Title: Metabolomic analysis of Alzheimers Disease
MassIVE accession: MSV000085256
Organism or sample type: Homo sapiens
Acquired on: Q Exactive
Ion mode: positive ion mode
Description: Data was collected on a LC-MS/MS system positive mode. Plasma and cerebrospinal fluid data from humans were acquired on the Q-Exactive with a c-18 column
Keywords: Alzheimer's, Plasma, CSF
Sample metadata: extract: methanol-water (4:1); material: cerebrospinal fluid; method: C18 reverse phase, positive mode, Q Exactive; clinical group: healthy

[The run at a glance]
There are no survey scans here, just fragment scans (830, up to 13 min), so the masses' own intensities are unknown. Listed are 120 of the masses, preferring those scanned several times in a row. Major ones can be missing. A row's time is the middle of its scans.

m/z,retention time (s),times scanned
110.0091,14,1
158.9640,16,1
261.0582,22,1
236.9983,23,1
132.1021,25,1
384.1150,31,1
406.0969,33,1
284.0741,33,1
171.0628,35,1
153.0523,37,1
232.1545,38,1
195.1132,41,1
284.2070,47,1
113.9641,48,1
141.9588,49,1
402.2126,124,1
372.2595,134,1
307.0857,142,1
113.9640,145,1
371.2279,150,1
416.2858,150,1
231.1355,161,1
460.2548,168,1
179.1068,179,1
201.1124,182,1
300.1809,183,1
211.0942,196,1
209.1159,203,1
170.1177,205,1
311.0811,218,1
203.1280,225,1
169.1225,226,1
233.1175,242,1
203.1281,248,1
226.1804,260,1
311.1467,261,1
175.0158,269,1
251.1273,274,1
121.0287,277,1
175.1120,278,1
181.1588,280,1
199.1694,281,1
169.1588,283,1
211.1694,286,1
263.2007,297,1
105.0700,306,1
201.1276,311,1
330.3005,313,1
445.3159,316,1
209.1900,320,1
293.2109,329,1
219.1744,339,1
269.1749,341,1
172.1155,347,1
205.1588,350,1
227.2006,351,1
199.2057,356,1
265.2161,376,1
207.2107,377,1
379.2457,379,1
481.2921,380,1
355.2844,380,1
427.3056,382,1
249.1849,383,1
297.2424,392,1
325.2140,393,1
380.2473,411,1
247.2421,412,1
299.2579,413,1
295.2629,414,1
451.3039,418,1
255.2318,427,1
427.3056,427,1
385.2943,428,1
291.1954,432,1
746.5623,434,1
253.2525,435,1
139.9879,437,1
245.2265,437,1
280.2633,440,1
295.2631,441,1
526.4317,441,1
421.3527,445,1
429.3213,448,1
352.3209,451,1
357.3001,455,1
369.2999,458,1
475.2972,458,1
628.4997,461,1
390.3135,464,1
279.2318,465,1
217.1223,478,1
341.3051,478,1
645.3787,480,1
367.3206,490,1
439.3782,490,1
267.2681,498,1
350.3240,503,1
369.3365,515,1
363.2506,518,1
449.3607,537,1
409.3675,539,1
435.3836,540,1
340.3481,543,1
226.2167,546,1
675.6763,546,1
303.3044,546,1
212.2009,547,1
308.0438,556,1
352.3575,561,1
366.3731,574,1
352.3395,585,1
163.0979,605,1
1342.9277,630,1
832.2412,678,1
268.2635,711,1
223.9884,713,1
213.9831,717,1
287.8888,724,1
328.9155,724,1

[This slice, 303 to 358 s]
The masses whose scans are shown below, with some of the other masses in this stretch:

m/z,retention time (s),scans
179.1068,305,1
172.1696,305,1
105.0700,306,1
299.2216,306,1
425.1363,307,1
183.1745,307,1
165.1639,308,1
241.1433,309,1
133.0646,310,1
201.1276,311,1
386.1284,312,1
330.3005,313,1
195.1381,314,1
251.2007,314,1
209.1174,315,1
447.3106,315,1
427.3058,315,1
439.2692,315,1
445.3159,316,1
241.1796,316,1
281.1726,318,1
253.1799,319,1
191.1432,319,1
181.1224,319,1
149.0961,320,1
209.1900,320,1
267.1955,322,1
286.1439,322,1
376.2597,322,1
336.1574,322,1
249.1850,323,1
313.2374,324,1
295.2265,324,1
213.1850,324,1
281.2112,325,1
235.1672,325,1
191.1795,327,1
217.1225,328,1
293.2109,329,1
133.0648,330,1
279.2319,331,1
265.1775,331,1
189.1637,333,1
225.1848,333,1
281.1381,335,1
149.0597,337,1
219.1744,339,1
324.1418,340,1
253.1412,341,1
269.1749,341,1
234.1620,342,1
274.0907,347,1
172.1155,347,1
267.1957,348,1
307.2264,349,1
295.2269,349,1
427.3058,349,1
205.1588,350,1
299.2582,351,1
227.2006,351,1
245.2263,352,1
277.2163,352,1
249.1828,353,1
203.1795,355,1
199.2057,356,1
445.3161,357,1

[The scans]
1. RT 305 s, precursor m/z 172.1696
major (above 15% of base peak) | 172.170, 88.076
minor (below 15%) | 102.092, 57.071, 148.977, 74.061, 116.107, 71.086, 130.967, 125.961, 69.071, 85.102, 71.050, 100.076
Ion C10H22NO+, likely [M+H]+ of C10H21NO; structure open. Estimated probability 1.00. Class: Fatty Acyls.
Structure candidates for C10H21NO [M+H]+, most likely first: 0.49 Decanamide, CCCCCCCCCC(N)=O | 0.51 something else
Assigned peaks: 57.071 = C4H9+ | 69.071 = C5H9+ | 71.050 = C4H7O+ | 71.086 = C5H11+ | 74.061 = C3H8NO+ (loss of C7H14) | 85.102 = C6H13+ (loss of C4H9NO) | 88.076 = C4H10NO+ (loss of C6H12) | 100.076 = C5H10NO+ (loss of C5H12) | 102.092 = C5H12NO+ (loss of C5H10) | 116.107 = C6H14NO+ (loss of C4H8) | 172.170 = C10H22NO+ (precursor)

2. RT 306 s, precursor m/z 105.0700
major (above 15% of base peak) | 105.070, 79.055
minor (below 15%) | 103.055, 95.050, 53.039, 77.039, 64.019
Ion formula C8H9+; adduct and structure open. Estimated probability 1.00.
Assigned peaks: 53.039 = C4H5+ (loss of C4H4) | 79.055 = C6H7+ (loss of C2H2) | 105.070 = C8H9+ (precursor)

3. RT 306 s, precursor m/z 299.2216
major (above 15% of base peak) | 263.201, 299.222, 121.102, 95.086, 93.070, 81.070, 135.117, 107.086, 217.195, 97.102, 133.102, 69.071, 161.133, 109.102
Ion formula C17H31O4+; adduct and structure open. Estimated probability 1.00.
Assigned peaks: 69.071 = C5H9+ | 81.070 = C6H9+ | 93.070 = C7H9+ | 95.086 = C7H11+ | 97.102 = C7H13+ | 107.086 = C8H11+ | 109.102 = C8H13+ | 133.102 = C10H13+ | 135.117 = C10H15+ | 161.133 = C12H17+ | 263.201 = C17H27O2+ (loss of 2 H2O) | 299.222 = C17H31O4+ (precursor)

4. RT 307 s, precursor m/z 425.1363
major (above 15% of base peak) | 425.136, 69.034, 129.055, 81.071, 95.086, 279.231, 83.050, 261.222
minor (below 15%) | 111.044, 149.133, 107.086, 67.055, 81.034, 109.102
By mass alone: 149.133 C11H17+, 129.055 C6H9O3+, 111.044 C6H7O2+, 109.102 C8H13+, 107.086 C8H11+, 95.086 C7H11+, 83.050 C5H7O+, 81.071 C6H9+, 81.034 C5H5O+, 69.034 C4H5O+, 67.055 C5H7+. Formula candidates: C20H26O8P+, score 0.26; C21H26ClO7+, score 0.13.

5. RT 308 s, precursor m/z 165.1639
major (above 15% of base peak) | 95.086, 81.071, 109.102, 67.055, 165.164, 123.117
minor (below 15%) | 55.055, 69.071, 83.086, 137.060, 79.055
Ion formula C12H21+; adduct and structure open. Estimated probability 1.00.
Assigned peaks: 55.055 = C4H7+ | 67.055 = C5H7+ (loss of C7H14) | 81.071 = C6H9+ (loss of C6H12) | 95.086 = C7H11+ (loss of C5H10) | 109.102 = C8H13+ (loss of C4H8) | 165.164 = C12H21+ (precursor)

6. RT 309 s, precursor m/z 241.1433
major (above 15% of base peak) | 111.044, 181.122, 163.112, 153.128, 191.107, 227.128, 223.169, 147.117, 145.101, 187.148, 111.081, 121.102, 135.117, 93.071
Ion C13H21O4+, likely [M+H]+ of C13H20O4; structure open. Estimated probability 0.70.
Structure candidates for C13H20O4 [M+H]+, most likely first: 0.09 methyl 7-(3-hydroxy-5-oxocyclopenten-1-yl)heptanoate, COC(=O)CCCCCCC1=CC(O)CC1=O | 0.09 methyl 7-(2,5-dioxocyclopentyl)heptanoate, COC(=O)CCCCCCC1C(=O)CCC1=O | 0.04 methyl 7-(2-methyl-5-oxo-2H-furan-4-yl)heptanoate, COC(=O)CCCCCCC1=CC(C)OC1=O | 0.04 methyl 7-(4-hydroxy-5-oxocyclopenten-1-yl)heptanoate, COC(=O)CCCCCCC1=CCC(O)C1=O | 0.74 something else
Assigned peaks: 93.071 = C7H9+ | 111.044 = C6H7O2+ | 111.081 = C7H11O+ | 135.117 = C10H15+ | 145.101 = C11H13+ | 147.117 = C11H15+ (loss of C2H6O4) | 153.128 = C10H17O+ (loss of C3H4O3) | 163.112 = C11H15O+ (loss of C2H6O3) | 181.122 = C11H17O2+ (loss of C2H4O2) | 191.107 = C12H15O2+ | 227.128 = C12H19O4+ (loss of CH2)

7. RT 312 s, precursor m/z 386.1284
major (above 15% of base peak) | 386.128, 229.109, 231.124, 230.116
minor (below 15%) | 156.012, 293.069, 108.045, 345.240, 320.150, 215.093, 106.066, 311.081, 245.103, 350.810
Ion C18H20N5O3S+, likely [M+H]+ of C18H19N5O3S; structure open. Estimated probability 0.99. Class: Benzene and substituted derivatives.
Structure candidates for C18H19N5O3S [M+H]+, most likely first: 0.11 Nc1ccc(S(=O)(=O)Nc2nc3ccccc3nc2N2CCOCC2)cc1 | 0.89 something else
Assigned peaks: 106.066 = C7H8N+ | 108.045 = C6H6NO+ | 156.012 = C6H6NO2S+ | 215.093 = C11H11N4O+ | 229.109 = C12H13N4O+ | 230.116 = C12H14N4O+• | 231.124 = C12H15N4O+ | 293.069 = C15H9N4O3+ | 386.128 = C18H20N5O3S+ (precursor)

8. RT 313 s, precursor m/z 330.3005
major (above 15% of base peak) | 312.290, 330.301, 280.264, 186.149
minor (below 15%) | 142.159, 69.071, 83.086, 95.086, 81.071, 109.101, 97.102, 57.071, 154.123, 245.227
Ion C19H40NO3+, likely [M+H]+ of C19H39NO3; structure open.

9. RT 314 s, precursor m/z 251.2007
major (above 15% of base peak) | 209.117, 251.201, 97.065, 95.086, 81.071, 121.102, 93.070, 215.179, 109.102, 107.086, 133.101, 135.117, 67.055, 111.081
Ion formula C16H27O2+; adduct and structure open. Estimated probability 1.00.
Assigned peaks: 67.055 = C5H7+ | 81.071 = C6H9+ | 93.070 = C7H9+ | 95.086 = C7H11+ | 97.065 = C6H9O+ | 107.086 = C8H11+ | 109.102 = C8H13+ | 111.081 = C7H11O+ | 133.101 = C10H13+ | 135.117 = C10H15+ | 251.201 = C16H27O2+ (precursor)

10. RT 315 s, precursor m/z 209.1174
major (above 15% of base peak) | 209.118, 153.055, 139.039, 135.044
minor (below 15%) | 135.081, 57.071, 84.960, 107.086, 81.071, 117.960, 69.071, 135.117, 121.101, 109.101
Ion formula C12H17O3+; adduct and structure open. Estimated probability 0.99.
Assigned peaks: 57.071 = C4H9+ | 69.071 = C5H9+ | 81.071 = C6H9+ | 107.086 = C8H11+ | 109.101 = C8H13+ | 135.044 = C8H7O2+ (loss of C4H10O) | 135.081 = C9H11O+ (loss of C3H6O2) | 135.117 = C10H15+ (loss of C2H2O3) | 139.039 = C7H7O3+ (loss of C5H10) | 153.055 = C8H9O3+ (loss of C4H8) | 209.118 = C12H17O3+ (precursor)

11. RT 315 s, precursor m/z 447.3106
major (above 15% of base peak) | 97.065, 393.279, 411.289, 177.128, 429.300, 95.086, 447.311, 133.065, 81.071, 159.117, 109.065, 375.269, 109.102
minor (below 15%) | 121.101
Ion C27H43O5+, likely [M+H]+ of C27H42O5; structure open. Estimated probability 0.89. Class: Steroids and steroid derivatives.
Structure candidates for C27H42O5 [M+H]+, most likely first: 0.10 CC(CCC(O)C(C)C(=O)O)C1CCC2C3C(O)CC4=CC(=O)CCC4(C)C3CCC12C | 0.90 something else
Assigned peaks: 81.071 = C6H9+ | 95.086 = C7H11+ | 97.065 = C6H9O+ | 109.065 = C7H9O+ | 109.102 = C8H13+ | 133.065 = C9H9O+ | 159.117 = C12H15+ | 177.128 = C12H17O+ | 375.269 = C27H35O+ | 429.300 = C27H41O4+ (loss of H2O) | 447.311 = C27H43O5+ (precursor)

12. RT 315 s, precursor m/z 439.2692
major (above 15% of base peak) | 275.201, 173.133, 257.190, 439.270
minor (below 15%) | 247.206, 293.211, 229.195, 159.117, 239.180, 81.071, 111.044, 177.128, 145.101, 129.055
Tentative composition C24H39O7+.

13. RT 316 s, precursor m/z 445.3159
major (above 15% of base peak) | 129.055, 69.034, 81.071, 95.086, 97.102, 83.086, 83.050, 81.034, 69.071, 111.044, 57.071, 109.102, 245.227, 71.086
Ion formula C24H45O7+; adduct and structure open. Estimated probability 0.91.
Assigned peaks: 57.071 = C4H9+ | 69.034 = C4H5O+ | 69.071 = C5H9+ | 71.086 = C5H11+ | 81.034 = C5H5O+ | 81.071 = C6H9+ | 83.050 = C5H7O+ | 83.086 = C6H11+ | 95.086 = C7H11+ | 97.102 = C7H13+ | 109.102 = C8H13+ | 111.044 = C6H7O2+ | 129.055 = C6H9O3+

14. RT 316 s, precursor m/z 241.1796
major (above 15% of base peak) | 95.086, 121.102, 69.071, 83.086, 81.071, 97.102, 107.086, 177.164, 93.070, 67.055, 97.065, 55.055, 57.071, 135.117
Ion formula C14H25O3+; adduct and structure open. Estimated probability 1.00.
Assigned peaks: 55.055 = C4H7+ | 57.071 = C4H9+ | 67.055 = C5H7+ | 69.071 = C5H9+ | 81.071 = C6H9+ | 83.086 = C6H11+ | 93.070 = C7H9+ | 95.086 = C7H11+ | 97.065 = C6H9O+ | 97.102 = C7H13+ | 107.086 = C8H11+ | 135.117 = C10H15+ | 177.164 = C13H21+ (loss of CH2O2 + H2O)

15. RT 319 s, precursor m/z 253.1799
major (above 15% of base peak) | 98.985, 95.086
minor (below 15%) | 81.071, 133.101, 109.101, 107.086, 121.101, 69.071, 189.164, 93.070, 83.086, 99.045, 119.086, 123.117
Ion formula C15H25O3+; adduct and structure open. Much of the strong signal is not assigned to this ion.

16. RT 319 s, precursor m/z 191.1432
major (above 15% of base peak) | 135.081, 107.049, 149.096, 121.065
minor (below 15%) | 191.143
Ion formula C13H19O+; adduct and structure open. Estimated probability 1.00.
Assigned peaks: 107.049 = C7H7O+ (loss of C6H12) | 121.065 = C8H9O+ (loss of C5H10) | 135.081 = C9H11O+ (loss of C4H8) | 149.096 = C10H13O+ (loss of C3H6) | 191.143 = C13H19O+ (precursor)

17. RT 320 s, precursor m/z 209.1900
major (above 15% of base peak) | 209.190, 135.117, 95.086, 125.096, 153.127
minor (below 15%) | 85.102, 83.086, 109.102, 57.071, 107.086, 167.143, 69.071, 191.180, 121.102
Ion formula C14H25O+; adduct and structure open. Estimated probability 1.00.
Assigned peaks: 57.071 = C4H9+ | 69.071 = C5H9+ | 83.086 = C6H11+ | 85.102 = C6H13+ | 95.086 = C7H11+ | 107.086 = C8H11+ | 109.102 = C8H13+ | 125.096 = C8H13O+ (loss of C6H12) | 135.117 = C10H15+ (loss of C4H10O) | 153.127 = C10H17O+ (loss of C4H8) | 167.143 = C11H19O+ (loss of C3H6) | 191.180 = C14H23+ (loss of H2O) | 209.190 = C14H25O+ (precursor)

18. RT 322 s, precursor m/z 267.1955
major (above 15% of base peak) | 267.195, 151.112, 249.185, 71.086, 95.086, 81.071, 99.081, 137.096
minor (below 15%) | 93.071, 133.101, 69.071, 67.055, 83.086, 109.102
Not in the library, but it fragments like FA 18:3;O offset by -28.0313 = -C2H4. That gives C16H26O3 ([M+H]+). Suggests C2H4 fewer (chain two carbons shorter). The formula is firmer than the structure.
Assigned peaks: 67.055 = C5H7+ | 69.071 = C5H9+ | 71.086 = C5H11+ | 81.071 = C6H9+ | 83.086 = C6H11+ | 93.071 = C7H9+ | 95.086 = C7H11+ | 99.081 = C6H11O+ | 109.102 = C8H13+ | 133.101 = C10H13+ | 137.096 = C9H13O+ | 151.112 = C10H15O+ | 249.185 = C16H25O2+ (loss of H2O) | 267.195 = C16H27O3+ (precursor)

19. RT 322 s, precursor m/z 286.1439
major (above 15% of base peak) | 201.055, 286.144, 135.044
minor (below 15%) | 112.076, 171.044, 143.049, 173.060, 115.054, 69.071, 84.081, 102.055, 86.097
[M+H]+, C17H19NO3, O=C(C=CC=Cc1ccc2c(c1)OCO2)N1CCCCC1, Piperine [level 2]. (Alkaloids and derivatives).
Assigned peaks: 69.071 = C5H9+ | 84.081 = C5H10N+ tetrahydropyridinium (piperidine type) | 86.097 = C5H12N+ (*N1CCCCC1) | 112.076 = C6H10NO+ (*C(=O)N1CCCCC1) | 115.054 = C9H7+ | 135.044 = C8H7O2+ | 143.049 = C10H7O+ | 171.044 = C11H7O2+ | 173.060 = C11H9O2+ (*C=CC=Cc1ccc2c(c1)OCO2) | 201.055 = C12H9O3+ (*C(=O)C=CC=Cc1ccc2c(c1)OCO2) | 286.144 = C17H20NO3+ (precursor)

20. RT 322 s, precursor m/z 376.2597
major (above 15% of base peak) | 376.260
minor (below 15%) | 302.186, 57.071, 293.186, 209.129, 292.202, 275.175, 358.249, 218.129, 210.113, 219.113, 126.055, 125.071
Ion formula C21H34N3O3+; adduct and structure open.

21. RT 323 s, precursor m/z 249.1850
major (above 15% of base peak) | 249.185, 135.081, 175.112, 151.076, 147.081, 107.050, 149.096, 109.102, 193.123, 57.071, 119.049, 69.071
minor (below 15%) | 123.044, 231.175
Elutes with scan 18, and together they fit one molecule, C16H26O3, as [M+H]+ there and [M+H-H2O]+ here. That would make the ion C16H25O2+.
Assigned peaks: 57.071 = C4H9+ | 69.071 = C5H9+ | 107.050 = C7H7O+ | 109.102 = C8H13+ | 119.049 = C8H7O+ | 123.044 = C7H7O2+ | 135.081 = C9H11O+ | 147.081 = C10H11O+ | 149.096 = C10H13O+ | 151.076 = C9H11O2+ (loss of C7H14) | 175.112 = C12H15O+ (loss of C4H10O) | 193.123 = C12H17O2+ (loss of C4H8) | 231.175 = C16H23O+ (loss of H2O) | 249.185 = C16H25O2+ (precursor)

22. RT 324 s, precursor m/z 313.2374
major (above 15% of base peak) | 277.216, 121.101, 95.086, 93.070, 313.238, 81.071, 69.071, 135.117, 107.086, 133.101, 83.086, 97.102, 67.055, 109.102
Ion formula C18H33O4+; adduct and structure open. Estimated probability 1.00.
Assigned peaks: 67.055 = C5H7+ | 69.071 = C5H9+ | 81.071 = C6H9+ | 83.086 = C6H11+ | 93.070 = C7H9+ | 95.086 = C7H11+ | 97.102 = C7H13+ | 107.086 = C8H11+ | 109.102 = C8H13+ | 133.101 = C10H13+ | 135.117 = C10H15+ | 313.238 = C18H33O4+ (precursor)

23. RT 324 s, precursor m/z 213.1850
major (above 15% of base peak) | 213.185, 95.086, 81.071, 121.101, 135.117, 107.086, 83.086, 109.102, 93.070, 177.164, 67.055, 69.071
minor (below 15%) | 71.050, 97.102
Ion C13H25O2+, likely [M+H]+ of C13H24O2; structure open. Estimated probability 0.92.
Assigned peaks: 67.055 = C5H7+ | 69.071 = C5H9+ | 71.050 = C4H7O+ | 81.071 = C6H9+ | 83.086 = C6H11+ | 93.070 = C7H9+ | 95.086 = C7H11+ | 97.102 = C7H13+ | 107.086 = C8H11+ | 109.102 = C8H13+ | 135.117 = C10H15+ | 177.164 = C13H21+ (loss of 2 H2O) | 213.185 = C13H25O2+ (precursor)

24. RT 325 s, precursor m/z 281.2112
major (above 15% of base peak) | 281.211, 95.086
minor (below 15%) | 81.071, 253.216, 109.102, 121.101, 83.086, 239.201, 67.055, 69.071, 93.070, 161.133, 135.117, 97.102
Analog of FA 18:2;O; mass difference -16.0313, -CH4. Likely C17H28O3, observed as [M+H]+. The link is tentative.
Assigned peaks: 67.055 = C5H7+ | 69.071 = C5H9+ | 81.071 = C6H9+ | 83.086 = C6H11+ | 93.070 = C7H9+ | 95.086 = C7H11+ | 97.102 = C7H13+ | 109.102 = C8H13+ | 135.117 = C10H15+ | 161.133 = C12H17+ | 281.211 = C17H29O3+ (precursor)

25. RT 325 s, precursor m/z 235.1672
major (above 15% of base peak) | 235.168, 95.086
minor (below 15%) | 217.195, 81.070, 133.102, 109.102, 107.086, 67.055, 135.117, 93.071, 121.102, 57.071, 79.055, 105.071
Comes out with scan 23, and together they fit one molecule, C13H24O2, as [M+H]+ there and [M+Na]+ here. The ion is then C13H24NaO2+.
Assigned peaks: 57.071 = C4H9+ | 67.055 = C5H7+ | 79.055 = C6H7+ | 81.070 = C6H9+ | 93.071 = C7H9+ | 95.086 = C7H11+ | 105.071 = C8H9+ | 107.086 = C8H11+ | 109.102 = C8H13+ | 133.102 = C10H13+ | 135.117 = C10H15+ | 235.168 = C13H24NaO2+ (precursor)

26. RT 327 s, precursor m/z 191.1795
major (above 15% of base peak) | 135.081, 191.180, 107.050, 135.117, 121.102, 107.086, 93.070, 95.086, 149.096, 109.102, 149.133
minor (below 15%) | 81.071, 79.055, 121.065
Ion formula C14H23+; adduct and structure open. Estimated probability 0.98.
Assigned peaks: 79.055 = C6H7+ | 81.071 = C6H9+ | 93.070 = C7H9+ (loss of C7H14) | 95.086 = C7H11+ (loss of C7H12) | 107.086 = C8H11+ (loss of C6H12) | 109.102 = C8H13+ (loss of C6H10) | 135.117 = C10H15+ (loss of C4H8) | 149.133 = C11H17+ (loss of C3H6) | 191.180 = C14H23+ (precursor)

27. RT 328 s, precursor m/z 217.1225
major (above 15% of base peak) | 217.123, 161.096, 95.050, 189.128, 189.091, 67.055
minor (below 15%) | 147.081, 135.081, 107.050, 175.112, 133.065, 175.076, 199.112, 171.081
Ion formula C14H17O2+; adduct and structure open. Estimated probability 0.99.
Assigned peaks: 67.055 = C5H7+ | 95.050 = C6H7O+ | 107.050 = C7H7O+ | 133.065 = C9H9O+ (loss of C5H8O) | 135.081 = C9H11O+ (loss of C5H6O) | 147.081 = C10H11O+ (loss of C4H6O) | 161.096 = C11H13O+ (loss of C3H4O) | 171.081 = C12H11O+ (loss of C2H6O) | 175.076 = C11H11O2+ (loss of C3H6) | 175.112 = C12H15O+ (loss of C2H2O) | 189.091 = C12H13O2+ (loss of C2H4) | 189.128 = C13H17O+ (loss of CO) | 199.112 = C14H15O+ (loss of H2O) | 217.123 = C14H17O2+ (precursor)

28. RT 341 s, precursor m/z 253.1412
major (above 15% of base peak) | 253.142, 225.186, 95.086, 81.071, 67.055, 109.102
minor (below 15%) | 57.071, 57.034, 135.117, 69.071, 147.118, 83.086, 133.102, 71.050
Tentative composition C12H22NaO4+. Estimated probability 0.78.
Assigned peaks: 57.034 = C3H5O+ | 57.071 = C4H9+ | 67.055 = C5H7+ | 69.071 = C5H9+ | 71.050 = C4H7O+ | 81.071 = C6H9+ | 83.086 = C6H11+ | 95.086 = C7H11+ | 109.102 = C8H13+ | 133.102 = C10H13+ | 135.117 = C10H15+ | 147.118 = C11H15+ | 253.142 = C12H22NaO4+ (precursor)

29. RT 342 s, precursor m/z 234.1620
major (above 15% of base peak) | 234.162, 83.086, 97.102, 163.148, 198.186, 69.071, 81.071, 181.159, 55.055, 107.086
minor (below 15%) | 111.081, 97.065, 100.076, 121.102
[M+H]+ of C12H24ClNO; a weak lead is 12-chlorododecanamide, NC(=O)CCCCCCCCCCCCl or something close to it. Estimated probability 0.66.
Assigned peaks: 55.055 = C4H7+ | 69.071 = C5H9+ | 81.071 = C6H9+ | 83.086 = C6H11+ | 97.065 = C6H9O+ | 97.102 = C7H13+ | 100.076 = C5H10NO+ | 107.086 = C8H11+ | 111.081 = C7H11O+ | 198.186 = C12H24NO+ (loss of HCl) | 234.162 = C12H25ClNO+ (precursor)

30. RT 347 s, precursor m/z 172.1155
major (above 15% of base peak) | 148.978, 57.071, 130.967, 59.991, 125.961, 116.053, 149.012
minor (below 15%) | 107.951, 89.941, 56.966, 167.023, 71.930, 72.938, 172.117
Tentative composition C9H18NS+. This spectrum alone may not be enough to confirm it. Much of the strong signal is not assigned to this ion.

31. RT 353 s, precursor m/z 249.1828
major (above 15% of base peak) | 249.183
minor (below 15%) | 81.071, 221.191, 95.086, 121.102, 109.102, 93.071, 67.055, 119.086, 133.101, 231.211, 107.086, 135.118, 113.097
Ion C14H26NaO2+, likely [M+Na]+ of C14H26O2; structure open. This ion alone may not settle the call. Estimated probability 0.84.
Assigned peaks: 67.055 = C5H7+ | 81.071 = C6H9+ | 93.071 = C7H9+ | 95.086 = C7H11+ | 107.086 = C8H11+ | 109.102 = C8H13+ | 113.097 = C7H13O+ | 119.086 = C9H11+ | 133.101 = C10H13+ | 135.118 = C10H15+ | 249.183 = C14H26NaO2+ (precursor)

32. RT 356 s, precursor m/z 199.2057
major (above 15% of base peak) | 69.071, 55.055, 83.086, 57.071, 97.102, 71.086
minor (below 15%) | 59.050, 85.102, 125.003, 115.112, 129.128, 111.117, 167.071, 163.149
Ion C13H27O+, likely [M+H]+ of C13H26O; structure open. Estimated probability 0.80.
Assigned peaks: 55.055 = C4H7+ | 57.071 = C4H9+ | 59.050 = C3H7O+ | 69.071 = C5H9+ | 71.086 = C5H11+ | 83.086 = C6H11+ | 85.102 = C6H13+ | 97.102 = C7H13+ | 111.117 = C8H15+ (loss of C5H12O) | 115.112 = C7H15O+ (loss of C6H12) | 129.128 = C8H17O+ (loss of C5H10)

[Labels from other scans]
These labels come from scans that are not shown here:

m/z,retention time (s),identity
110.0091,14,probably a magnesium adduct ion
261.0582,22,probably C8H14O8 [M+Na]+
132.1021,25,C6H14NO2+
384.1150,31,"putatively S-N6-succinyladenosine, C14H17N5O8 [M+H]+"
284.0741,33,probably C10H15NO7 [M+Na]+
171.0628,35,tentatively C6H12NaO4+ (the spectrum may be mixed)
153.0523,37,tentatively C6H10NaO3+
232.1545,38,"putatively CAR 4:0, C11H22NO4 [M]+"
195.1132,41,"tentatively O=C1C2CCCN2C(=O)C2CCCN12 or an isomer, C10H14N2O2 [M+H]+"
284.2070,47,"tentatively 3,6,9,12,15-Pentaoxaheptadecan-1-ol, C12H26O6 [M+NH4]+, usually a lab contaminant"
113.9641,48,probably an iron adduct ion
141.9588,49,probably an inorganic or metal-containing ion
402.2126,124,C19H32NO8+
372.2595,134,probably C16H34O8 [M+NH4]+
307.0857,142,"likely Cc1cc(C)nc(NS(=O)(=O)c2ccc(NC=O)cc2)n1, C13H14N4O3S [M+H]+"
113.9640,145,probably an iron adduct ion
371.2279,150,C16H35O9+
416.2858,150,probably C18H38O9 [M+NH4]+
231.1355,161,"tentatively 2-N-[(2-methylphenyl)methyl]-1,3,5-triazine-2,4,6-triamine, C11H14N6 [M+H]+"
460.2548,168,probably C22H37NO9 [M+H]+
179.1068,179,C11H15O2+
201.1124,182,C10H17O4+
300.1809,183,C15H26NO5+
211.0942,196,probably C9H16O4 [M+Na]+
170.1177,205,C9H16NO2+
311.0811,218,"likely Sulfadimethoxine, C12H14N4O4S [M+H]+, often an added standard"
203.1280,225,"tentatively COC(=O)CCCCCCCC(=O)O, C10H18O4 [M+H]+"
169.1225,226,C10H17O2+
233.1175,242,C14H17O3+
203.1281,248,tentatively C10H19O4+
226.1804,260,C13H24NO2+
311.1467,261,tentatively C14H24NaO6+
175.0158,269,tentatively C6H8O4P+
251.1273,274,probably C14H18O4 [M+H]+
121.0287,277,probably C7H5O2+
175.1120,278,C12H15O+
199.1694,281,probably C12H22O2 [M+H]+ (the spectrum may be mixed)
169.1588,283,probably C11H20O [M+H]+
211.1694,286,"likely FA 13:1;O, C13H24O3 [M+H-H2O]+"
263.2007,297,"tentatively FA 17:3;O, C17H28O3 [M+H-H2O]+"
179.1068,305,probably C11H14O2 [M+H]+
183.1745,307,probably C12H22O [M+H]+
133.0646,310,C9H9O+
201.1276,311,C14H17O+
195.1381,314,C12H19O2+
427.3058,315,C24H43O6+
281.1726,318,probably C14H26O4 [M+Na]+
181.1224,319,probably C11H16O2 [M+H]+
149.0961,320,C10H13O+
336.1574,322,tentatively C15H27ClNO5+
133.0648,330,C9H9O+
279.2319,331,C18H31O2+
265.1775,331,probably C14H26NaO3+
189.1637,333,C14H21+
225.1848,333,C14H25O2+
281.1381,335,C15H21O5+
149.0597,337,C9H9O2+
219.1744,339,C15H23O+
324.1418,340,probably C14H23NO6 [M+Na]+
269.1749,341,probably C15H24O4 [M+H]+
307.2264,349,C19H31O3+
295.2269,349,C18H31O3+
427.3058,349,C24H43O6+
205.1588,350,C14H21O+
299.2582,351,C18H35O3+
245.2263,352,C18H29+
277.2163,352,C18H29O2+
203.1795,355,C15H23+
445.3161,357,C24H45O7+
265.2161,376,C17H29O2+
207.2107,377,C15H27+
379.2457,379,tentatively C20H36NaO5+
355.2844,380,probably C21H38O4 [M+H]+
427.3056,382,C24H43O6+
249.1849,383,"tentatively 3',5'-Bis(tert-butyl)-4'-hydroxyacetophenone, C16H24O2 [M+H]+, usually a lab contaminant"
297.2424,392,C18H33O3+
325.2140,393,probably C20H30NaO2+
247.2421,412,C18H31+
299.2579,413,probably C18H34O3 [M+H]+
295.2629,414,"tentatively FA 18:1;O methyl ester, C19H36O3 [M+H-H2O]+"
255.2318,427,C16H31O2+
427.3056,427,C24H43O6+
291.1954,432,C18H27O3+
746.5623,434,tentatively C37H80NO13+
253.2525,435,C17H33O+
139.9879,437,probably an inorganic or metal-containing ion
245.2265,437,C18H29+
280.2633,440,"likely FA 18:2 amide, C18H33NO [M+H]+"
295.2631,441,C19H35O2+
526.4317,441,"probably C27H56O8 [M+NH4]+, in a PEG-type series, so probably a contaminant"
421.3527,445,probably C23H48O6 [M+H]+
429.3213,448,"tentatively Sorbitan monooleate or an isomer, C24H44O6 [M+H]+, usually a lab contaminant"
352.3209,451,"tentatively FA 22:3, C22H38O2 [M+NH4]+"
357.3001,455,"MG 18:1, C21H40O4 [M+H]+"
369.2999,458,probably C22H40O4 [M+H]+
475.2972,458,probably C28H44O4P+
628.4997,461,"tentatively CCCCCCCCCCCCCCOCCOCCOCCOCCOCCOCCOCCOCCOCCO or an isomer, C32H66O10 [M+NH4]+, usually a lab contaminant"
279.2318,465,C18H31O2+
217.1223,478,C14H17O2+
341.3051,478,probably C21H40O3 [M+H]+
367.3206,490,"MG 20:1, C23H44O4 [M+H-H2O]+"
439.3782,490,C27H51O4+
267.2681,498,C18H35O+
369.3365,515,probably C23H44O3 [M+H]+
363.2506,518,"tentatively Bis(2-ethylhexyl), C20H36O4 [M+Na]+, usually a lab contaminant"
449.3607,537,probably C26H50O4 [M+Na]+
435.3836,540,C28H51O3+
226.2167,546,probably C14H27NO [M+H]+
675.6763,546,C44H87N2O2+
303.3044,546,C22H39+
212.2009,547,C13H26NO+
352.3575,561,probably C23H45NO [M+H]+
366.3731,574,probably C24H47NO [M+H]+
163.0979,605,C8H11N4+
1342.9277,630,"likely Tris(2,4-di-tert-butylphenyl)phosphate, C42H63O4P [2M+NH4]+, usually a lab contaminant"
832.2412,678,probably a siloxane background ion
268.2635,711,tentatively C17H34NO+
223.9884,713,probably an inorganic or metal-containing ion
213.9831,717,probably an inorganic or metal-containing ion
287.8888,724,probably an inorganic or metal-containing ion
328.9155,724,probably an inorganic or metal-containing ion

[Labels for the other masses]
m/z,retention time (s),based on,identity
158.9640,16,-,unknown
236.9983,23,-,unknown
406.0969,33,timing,probably [M+Na]+ of the molecule that gives 384.1150 (putatively S-N6-succinyladenosine)
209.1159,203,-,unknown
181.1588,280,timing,probably [M+H-H2O]+ of the molecule that gives 199.1694 (C12H22O2)
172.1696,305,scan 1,probably C10H21NO [M+H]+
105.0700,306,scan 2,C8H9+
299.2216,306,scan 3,C17H31O4+
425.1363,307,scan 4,unknown
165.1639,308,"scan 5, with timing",probably [M+H-H2O]+ of the molecule that gives 183.1745 (C12H22O)
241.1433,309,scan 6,probably C13H20O4 [M+H]+
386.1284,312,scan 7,probably C18H19N5O3S [M+H]+
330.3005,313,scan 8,probably C19H39NO3 [M+H]+
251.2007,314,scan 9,C16H27O2+
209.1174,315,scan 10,C12H17O3+
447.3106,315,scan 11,probably C27H42O5 [M+H]+
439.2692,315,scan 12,tentatively C24H39O7+
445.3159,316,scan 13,C24H45O7+
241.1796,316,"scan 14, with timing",probably [M+H-H2O]+ of the molecule that gives 281.1726 (C14H26O4)
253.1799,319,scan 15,probably C15H25O3+ (the spectrum may be mixed)
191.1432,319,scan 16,C13H19O+
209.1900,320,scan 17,C14H25O+
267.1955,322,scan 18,probably C16H26O3 [M+H]+
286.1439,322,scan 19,"putatively Piperine, C17H19NO3 [M+H]+"
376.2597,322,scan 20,probably C21H34N3O3+
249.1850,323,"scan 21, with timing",probably [M+H-H2O]+ of the molecule that gives 267.1955 (C16H26O3)
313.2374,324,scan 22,C18H33O4+
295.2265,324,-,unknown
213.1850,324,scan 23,probably C13H24O2 [M+H]+
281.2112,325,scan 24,probably C17H28O3 [M+H]+
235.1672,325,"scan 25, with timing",probably [M+Na]+ of the molecule that gives 213.1850 (C13H24O2)
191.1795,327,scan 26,C14H23+
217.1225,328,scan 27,C14H17O2+
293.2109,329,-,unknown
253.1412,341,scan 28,tentatively C12H22NaO4+
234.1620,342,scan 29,"tentatively 12-chlorododecanamide or an isomer, C12H24ClNO [M+H]+"
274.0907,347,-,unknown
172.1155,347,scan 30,tentatively C9H18NS+ (the spectrum may be mixed)
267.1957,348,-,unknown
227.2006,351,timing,probably [M+H]+ of the molecule that gives 249.1828 (C14H26O2)
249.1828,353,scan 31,probably C14H26O2 [M+Na]+
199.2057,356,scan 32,probably C13H26O [M+H]+
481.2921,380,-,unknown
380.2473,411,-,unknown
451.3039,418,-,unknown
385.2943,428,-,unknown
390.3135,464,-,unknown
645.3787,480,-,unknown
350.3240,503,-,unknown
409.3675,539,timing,probably [M+H-H2O]+ of the molecule that gives 449.3607 (C26H50O4)
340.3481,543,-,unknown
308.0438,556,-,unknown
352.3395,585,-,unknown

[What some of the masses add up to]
- At 31 s, 2 masses probably come from one molecule, putatively S-N6-succinyladenosine (C14H17N5O8): 384.1150 [M+H]+ and 406.0969 [M+Na]+.
- At 281 s, 2 masses probably come from one molecule, C12H22O2: 199.1694 [M+H]+ and 181.1588 [M+H-H2O]+.
- At 307 s, 2 masses probably come from one molecule, C12H22O: 183.1745 [M+H]+ and 165.1639 [M+H-H2O]+.
- At 318 s, 2 masses probably come from one molecule, C14H26O4: 281.1726 [M+Na]+ and 241.1796 [M+H-H2O]+.
- At 322 s, 2 masses probably come from one molecule, C16H26O3: 267.1955 [M+H]+ and 249.1850 [M+H-H2O]+.
- At 324 s, 2 masses probably come from one molecule, C13H24O2: 213.1850 [M+H]+ and 235.1672 [M+Na]+.
- At 353 s, 2 masses probably come from one molecule, C14H26O2: 249.1828 [M+Na]+ and 227.2006 [M+H]+.
- At 537 s, 2 masses probably come from one molecule, C26H50O4: 449.3607 [M+Na]+ and 409.3675 [M+H-H2O]+.